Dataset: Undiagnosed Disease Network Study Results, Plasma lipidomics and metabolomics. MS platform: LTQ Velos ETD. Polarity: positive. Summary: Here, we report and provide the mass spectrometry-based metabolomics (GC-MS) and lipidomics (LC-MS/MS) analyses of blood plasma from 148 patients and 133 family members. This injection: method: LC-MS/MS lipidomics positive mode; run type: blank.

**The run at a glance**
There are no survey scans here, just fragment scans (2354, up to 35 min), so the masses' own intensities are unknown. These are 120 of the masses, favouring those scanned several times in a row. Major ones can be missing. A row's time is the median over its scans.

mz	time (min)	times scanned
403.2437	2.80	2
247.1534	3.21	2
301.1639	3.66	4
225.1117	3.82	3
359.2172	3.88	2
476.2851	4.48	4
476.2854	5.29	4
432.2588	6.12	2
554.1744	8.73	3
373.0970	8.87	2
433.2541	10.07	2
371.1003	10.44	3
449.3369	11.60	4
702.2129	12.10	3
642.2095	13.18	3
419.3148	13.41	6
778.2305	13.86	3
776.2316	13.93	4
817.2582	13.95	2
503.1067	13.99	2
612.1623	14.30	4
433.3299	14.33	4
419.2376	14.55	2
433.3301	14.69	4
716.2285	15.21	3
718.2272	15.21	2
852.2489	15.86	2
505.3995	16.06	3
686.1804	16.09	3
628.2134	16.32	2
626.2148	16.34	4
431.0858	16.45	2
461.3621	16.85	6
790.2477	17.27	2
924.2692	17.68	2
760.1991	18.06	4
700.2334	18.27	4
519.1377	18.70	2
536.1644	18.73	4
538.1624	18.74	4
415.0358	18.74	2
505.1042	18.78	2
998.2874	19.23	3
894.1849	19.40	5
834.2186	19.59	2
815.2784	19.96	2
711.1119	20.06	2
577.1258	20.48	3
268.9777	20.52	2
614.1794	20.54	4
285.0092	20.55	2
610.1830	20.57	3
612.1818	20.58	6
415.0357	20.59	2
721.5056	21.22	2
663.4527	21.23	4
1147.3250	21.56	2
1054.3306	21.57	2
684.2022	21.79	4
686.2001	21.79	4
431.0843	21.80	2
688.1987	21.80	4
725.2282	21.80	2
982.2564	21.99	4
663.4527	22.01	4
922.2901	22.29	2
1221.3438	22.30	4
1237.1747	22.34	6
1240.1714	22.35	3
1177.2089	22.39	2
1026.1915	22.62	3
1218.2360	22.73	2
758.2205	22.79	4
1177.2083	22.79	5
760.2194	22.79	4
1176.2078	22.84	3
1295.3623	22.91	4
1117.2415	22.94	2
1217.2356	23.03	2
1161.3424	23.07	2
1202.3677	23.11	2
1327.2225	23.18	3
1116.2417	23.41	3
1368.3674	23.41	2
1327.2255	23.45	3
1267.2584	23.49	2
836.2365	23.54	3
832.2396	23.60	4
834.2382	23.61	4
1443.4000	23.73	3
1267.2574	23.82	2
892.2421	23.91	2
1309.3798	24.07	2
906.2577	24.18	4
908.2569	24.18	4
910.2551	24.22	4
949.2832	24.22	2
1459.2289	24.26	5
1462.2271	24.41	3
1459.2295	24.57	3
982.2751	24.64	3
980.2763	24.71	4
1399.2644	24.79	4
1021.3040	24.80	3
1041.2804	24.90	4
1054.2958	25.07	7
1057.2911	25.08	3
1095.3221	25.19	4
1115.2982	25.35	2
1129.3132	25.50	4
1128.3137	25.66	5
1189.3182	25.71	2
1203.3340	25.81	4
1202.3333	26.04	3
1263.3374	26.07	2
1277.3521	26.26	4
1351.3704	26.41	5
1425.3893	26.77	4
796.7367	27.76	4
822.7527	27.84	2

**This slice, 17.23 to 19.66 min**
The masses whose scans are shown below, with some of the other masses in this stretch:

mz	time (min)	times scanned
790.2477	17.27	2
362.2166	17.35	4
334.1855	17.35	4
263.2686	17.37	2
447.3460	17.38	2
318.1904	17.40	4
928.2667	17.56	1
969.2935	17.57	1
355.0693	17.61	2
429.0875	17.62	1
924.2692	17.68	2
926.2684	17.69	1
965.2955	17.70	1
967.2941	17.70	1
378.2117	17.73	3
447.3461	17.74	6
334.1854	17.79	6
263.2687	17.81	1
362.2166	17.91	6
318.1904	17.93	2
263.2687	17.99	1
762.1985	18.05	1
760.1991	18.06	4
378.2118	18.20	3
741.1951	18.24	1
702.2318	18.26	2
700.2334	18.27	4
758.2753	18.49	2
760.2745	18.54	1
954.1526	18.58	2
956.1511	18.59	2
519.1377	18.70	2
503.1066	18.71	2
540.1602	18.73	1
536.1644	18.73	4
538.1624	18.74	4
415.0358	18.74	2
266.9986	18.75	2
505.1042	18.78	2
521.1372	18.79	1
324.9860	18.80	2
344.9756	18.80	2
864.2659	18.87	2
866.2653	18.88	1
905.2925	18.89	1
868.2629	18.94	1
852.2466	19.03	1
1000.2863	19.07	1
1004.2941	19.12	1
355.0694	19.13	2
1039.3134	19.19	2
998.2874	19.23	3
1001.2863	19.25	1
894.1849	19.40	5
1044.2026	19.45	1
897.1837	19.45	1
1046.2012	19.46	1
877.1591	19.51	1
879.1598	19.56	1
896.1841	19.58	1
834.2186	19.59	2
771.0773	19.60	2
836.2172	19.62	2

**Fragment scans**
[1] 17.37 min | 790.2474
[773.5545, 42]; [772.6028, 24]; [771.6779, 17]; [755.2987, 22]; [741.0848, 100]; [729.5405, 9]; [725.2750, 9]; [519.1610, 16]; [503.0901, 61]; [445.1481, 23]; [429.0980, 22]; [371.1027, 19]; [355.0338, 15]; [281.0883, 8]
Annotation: Likely siloxane background ion. A better scan would help confirm this. Confidence 0.93.

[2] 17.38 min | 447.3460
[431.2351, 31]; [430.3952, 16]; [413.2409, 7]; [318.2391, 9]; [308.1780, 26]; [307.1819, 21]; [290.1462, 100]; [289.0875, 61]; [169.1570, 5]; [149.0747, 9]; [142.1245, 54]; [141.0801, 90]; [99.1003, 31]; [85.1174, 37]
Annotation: Best ion formula, uncertain: C28H47O4+. A better scan would help confirm this. Some main peaks are unassigned, so the spectrum may be mixed.

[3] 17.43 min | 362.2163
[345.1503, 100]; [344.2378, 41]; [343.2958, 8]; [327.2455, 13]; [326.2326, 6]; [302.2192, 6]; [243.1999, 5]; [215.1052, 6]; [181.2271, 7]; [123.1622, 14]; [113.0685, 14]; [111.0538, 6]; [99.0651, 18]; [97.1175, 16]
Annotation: Ion formula C17H32NO7+; adduct and structure open. A better scan would help confirm this.

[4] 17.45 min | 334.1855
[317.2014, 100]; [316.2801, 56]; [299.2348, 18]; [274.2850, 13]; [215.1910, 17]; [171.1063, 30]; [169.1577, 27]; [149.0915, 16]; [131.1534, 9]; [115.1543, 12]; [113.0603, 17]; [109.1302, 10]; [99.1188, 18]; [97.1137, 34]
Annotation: Fragments with one fitting formula: 149.0915 C5H13N2O3+, 131.1534 C7H19N2+, 113.0603 C6H9O2+. No confident formula. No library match.

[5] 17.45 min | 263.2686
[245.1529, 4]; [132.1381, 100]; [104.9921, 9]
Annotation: Best ion formula, uncertain: C14H35N2O2+. Confidence 0.74.
Annotated peaks: 132.1381: C7H18NO+ loss of C7H17NO

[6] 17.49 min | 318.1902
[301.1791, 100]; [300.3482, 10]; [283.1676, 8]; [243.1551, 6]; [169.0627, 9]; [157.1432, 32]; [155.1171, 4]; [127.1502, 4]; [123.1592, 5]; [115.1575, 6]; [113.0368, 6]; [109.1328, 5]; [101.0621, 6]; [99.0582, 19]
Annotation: Ion formula C15H28NO6+; adduct and structure open. A better scan would help confirm this. Some main peaks are unassigned, so the spectrum may be mixed.

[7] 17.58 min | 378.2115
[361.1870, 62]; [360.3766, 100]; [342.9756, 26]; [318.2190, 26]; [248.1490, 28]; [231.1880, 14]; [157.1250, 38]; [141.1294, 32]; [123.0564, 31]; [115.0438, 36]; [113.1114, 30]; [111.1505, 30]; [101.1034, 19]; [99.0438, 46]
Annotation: Best ion formula, uncertain: C17H32NO8+. A better scan would help confirm this.

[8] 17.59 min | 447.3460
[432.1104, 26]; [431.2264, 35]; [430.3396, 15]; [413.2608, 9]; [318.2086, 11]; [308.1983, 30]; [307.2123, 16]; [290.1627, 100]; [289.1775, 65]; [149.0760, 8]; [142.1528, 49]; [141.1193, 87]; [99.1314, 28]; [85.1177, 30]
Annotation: Best ion formula, uncertain: C28H47O4+. Some main peaks are unassigned, so the spectrum may be mixed.

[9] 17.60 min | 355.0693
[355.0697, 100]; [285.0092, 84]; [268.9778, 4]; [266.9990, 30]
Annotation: Likely siloxane background ion. Confidence 0.95.

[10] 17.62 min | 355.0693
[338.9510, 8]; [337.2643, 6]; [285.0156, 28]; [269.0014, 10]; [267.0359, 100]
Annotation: Likely siloxane background ion. A better scan would help confirm this. Confidence 0.93.

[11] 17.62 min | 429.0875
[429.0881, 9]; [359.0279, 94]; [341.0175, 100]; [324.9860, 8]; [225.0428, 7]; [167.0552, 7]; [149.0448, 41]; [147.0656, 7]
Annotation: Likely siloxane background ion. Confidence 0.95.

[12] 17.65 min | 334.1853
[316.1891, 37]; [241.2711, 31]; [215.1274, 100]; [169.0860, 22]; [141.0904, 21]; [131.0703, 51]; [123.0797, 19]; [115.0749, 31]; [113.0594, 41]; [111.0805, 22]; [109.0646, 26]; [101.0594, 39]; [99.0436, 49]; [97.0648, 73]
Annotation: Best ion formula, uncertain: C15H28NO7+. This spectrum alone may not be enough to confirm it. Confidence 0.81.
Annotated peaks: 215.1274: C11H19O4+ loss of C4H9NO3; 169.0860: C9H13O3+ loss of C6H15NO4; 141.0904: C8H13O2+ loss of C7H15NO5; 131.0703: C6H11O3+; 123.0797: C8H11O+; 115.0749: C6H11O2+; 113.0594: C6H9O2+; 111.0805: C7H11O+; 109.0646: C7H9O+; 101.0594: C5H9O2+; 99.0436: C5H7O2+; 97.0648: C6H9O+

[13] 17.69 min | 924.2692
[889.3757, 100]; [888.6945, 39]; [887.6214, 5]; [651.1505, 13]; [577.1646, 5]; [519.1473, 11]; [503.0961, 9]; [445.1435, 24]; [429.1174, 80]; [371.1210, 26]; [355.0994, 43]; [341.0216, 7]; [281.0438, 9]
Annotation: Likely siloxane background ion. A better scan would help confirm this. Confidence 0.93.

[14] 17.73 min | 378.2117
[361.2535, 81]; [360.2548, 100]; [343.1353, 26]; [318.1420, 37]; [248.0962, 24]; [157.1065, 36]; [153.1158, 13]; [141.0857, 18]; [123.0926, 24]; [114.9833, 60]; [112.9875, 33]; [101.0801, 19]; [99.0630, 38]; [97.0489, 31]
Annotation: Best ion formula, uncertain: C17H32NO8+. A better scan would help confirm this.

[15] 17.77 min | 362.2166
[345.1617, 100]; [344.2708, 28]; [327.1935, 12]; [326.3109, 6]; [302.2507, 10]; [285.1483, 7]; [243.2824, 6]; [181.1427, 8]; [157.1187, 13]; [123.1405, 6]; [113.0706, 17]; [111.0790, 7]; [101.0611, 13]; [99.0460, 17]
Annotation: Ion formula C17H32NO7+; adduct and structure open. A better scan would help confirm this.

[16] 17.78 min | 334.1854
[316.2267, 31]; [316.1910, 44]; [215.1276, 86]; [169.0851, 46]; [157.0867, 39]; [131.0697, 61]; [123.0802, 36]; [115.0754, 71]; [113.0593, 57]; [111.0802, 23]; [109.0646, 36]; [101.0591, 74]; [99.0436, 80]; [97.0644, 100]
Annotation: Best ion formula, uncertain: C15H28NO7+. This spectrum alone may not be enough to confirm it. Confidence 0.82.
Annotated peaks: 215.1276: C11H19O4+ loss of C4H9NO3; 169.0851: C9H13O3+ loss of C6H15NO4; 157.0867: C8H13O3+ loss of C7H15NO4; 131.0697: C6H11O3+; 123.0802: C8H11O+; 115.0754: C6H11O2+; 113.0593: C6H9O2+; 111.0802: C7H11O+; 109.0646: C7H9O+; 101.0591: C5H9O2+; 99.0436: C5H7O2+; 97.0644: C6H9O+

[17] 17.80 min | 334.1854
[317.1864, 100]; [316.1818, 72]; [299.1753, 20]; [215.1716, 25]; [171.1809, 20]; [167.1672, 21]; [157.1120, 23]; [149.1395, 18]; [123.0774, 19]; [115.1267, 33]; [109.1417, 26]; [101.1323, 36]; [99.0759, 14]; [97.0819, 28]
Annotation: Fragments with one fitting formula: 149.1395 C5H17N4O+, 101.1323 C7H17+. No confident formula. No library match.

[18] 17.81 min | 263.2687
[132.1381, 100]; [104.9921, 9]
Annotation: Best ion formula, uncertain: C14H35N2O2+. Confidence 0.74.
Annotated peaks: 132.1381: C7H18NO+ loss of C7H17NO

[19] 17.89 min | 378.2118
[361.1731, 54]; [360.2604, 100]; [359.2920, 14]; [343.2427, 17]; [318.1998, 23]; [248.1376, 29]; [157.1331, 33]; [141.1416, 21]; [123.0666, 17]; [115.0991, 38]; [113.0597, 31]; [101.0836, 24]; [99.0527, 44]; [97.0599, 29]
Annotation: Best ion formula, uncertain: C17H32NO8+. A better scan would help confirm this.

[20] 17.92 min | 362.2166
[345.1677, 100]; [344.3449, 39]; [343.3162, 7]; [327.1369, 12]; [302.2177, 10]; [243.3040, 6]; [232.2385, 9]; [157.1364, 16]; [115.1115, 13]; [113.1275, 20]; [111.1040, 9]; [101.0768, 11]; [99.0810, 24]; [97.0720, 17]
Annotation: Ion formula C17H32NO7+; adduct and structure open. A better scan would help confirm this.

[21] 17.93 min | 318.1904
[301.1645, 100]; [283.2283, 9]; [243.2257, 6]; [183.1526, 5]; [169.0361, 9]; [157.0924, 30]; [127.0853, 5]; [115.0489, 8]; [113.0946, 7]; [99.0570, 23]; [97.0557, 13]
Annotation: C15H28NO6+; most likely C15H24O6 as [M+NH4]+. No structure assigned. A better scan would help confirm this. Confidence 0.87.
Annotated peaks: 301.1645: C15H25O6+ loss of NH3

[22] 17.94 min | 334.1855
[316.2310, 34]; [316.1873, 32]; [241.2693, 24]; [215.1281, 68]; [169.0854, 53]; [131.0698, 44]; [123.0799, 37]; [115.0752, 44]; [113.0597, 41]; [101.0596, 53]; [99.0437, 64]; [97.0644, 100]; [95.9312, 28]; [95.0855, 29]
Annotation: Best ion formula, uncertain: C15H28NO7+. This spectrum alone may not be enough to confirm it. Confidence 0.82.
Annotated peaks: 215.1281: C11H19O4+ loss of C4H9NO3; 169.0854: C9H13O3+ loss of C6H15NO4; 131.0698: C6H11O3+; 123.0799: C8H11O+; 115.0752: C6H11O2+; 113.0597: C6H9O2+; 101.0596: C5H9O2+; 99.0437: C5H7O2+; 97.0644: C6H9O+; 95.0855: C7H11+

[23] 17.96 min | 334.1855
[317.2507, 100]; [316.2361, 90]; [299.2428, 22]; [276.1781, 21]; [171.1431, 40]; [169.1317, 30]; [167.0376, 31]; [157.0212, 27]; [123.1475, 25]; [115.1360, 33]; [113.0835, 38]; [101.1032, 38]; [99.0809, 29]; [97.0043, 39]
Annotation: Fragments with one fitting formula: 99.0809 C6H11O+. No confident formula. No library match.

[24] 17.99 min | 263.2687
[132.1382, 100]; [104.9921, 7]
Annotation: Best ion formula, uncertain: C14H35N2O2+. Confidence 0.74.
Annotated peaks: 132.1382: C7H18NO+ loss of C7H17NO

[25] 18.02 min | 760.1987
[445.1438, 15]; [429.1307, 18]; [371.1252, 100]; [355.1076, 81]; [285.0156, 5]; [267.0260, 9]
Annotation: Likely siloxane background ion. A better scan would help confirm this. Confidence 0.93.

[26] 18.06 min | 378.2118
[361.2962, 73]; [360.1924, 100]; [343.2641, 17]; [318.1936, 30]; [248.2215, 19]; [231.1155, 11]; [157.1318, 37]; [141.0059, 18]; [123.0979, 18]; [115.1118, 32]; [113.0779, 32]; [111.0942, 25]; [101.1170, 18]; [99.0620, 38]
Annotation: No confident formula. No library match.

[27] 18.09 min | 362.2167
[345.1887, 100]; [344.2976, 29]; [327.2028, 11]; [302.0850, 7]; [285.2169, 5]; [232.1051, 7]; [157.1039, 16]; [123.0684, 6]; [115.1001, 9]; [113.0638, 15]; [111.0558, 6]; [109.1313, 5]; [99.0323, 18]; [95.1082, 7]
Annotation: C17H32NO7+; most likely C17H28O7 as [M+NH4]+. No structure assigned. A better scan would help confirm this. Confidence 0.75.
Annotated peaks: 345.1887: C17H29O7+ loss of NH3; 327.2028: C17H29NO5+•

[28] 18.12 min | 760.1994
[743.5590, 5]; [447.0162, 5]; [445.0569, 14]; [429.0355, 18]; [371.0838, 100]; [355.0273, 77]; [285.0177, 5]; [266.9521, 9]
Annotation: Likely siloxane background ion. A better scan would help confirm this. Confidence 0.93.

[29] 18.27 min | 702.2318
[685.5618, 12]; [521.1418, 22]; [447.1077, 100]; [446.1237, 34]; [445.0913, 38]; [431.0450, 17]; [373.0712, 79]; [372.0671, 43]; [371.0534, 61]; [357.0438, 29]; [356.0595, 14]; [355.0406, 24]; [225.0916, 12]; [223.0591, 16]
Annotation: Likely siloxane background ion. A better scan would help confirm this. Confidence 0.93.

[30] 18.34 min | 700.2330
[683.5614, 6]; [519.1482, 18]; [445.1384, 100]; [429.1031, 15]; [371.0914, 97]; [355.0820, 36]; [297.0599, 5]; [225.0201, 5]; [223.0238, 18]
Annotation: Likely siloxane background ion. A better scan would help confirm this. Confidence 0.93.

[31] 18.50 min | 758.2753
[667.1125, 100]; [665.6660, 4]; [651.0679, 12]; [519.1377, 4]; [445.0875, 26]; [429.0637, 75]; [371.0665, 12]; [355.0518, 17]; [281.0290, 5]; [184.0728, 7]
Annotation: Likely siloxane background ion. A better scan would help confirm this. Confidence 0.93.

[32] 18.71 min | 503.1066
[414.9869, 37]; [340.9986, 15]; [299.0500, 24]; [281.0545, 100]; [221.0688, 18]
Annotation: Likely siloxane background ion. A better scan would help confirm this. Confidence 0.93.

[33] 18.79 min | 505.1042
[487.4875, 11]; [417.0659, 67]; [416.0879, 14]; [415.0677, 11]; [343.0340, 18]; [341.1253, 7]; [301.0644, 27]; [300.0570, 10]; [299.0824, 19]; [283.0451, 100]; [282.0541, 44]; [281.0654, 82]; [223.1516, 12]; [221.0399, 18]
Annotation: Likely siloxane background ion. A better scan would help confirm this. Confidence 0.93.

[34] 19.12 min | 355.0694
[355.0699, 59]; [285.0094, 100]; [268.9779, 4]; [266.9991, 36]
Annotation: Likely siloxane background ion. Confidence 0.95.

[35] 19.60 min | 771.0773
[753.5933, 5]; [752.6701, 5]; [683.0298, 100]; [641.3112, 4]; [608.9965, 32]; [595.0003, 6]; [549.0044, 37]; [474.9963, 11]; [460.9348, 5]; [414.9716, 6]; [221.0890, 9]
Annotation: Likely siloxane background ion. A better scan would help confirm this. Confidence 0.93.

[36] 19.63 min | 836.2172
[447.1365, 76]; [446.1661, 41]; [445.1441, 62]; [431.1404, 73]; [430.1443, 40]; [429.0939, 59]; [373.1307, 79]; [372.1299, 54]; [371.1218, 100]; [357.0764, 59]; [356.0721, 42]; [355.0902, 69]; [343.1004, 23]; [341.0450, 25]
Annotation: Likely siloxane background ion. A better scan would help confirm this. Confidence 0.93.

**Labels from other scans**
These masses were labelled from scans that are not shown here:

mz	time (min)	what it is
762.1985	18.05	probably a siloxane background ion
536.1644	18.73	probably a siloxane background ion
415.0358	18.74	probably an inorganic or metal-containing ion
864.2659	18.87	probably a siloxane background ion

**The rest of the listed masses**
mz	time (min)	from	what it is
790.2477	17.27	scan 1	probably a siloxane background ion
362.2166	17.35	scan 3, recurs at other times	probably C17H32NO7+ (perhaps background, or a peak's tail)
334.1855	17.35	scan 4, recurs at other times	unknown (perhaps background, or a peak's tail)
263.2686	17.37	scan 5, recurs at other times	tentatively C14H35N2O2+ (perhaps background, or a peak's tail)
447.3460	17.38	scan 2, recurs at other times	tentatively C28H47O4+ (the spectrum may be mixed) (perhaps background, or a peak's tail)
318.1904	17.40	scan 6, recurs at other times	probably C15H28NO6+ (the spectrum may be mixed) (perhaps background, or a peak's tail)
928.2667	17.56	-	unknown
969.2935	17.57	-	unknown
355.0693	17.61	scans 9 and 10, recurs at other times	probably a siloxane background ion (perhaps background, or a peak's tail)
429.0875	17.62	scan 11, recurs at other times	probably a siloxane background ion (perhaps background, or a peak's tail)
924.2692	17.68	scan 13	probably a siloxane background ion
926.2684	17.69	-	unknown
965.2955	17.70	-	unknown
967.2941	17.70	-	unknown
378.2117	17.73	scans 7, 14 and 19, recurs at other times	tentatively C17H32NO8+ (perhaps background, or a peak's tail)
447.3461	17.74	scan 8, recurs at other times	tentatively C28H47O4+ (the spectrum may be mixed) (perhaps background, or a peak's tail)
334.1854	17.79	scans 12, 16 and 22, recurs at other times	tentatively C15H28NO7+ (perhaps background, or a peak's tail)
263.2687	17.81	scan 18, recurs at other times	tentatively C14H35N2O2+ (perhaps background, or a peak's tail)
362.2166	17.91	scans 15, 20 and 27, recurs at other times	probably C17H28O7 [M+NH4]+ (perhaps background, or a peak's tail)
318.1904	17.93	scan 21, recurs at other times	probably C15H24O6 [M+NH4]+ (perhaps background, or a peak's tail)
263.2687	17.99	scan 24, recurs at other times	tentatively C14H35N2O2+ (perhaps background, or a peak's tail)
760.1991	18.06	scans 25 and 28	probably a siloxane background ion
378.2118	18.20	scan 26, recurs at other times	unknown (perhaps background, or a peak's tail)
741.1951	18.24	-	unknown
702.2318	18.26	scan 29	probably a siloxane background ion
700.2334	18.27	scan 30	probably a siloxane background ion
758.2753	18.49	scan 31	probably a siloxane background ion
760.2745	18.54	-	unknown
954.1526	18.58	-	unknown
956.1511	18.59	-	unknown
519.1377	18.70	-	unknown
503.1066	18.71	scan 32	probably a siloxane background ion
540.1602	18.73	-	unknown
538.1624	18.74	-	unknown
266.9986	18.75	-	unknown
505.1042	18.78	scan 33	probably a siloxane background ion
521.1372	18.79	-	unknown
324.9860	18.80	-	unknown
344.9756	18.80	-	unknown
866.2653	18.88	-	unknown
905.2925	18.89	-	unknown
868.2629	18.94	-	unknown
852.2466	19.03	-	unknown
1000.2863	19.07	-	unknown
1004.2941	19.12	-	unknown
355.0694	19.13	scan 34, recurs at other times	probably a siloxane background ion (perhaps background, or a peak's tail)
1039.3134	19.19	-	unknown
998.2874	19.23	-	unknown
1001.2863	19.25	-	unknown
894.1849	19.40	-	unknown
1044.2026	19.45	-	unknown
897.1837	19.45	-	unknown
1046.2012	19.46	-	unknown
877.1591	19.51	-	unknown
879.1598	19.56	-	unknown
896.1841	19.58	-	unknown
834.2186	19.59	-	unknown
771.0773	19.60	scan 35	probably a siloxane background ion
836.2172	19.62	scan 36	probably a siloxane background ion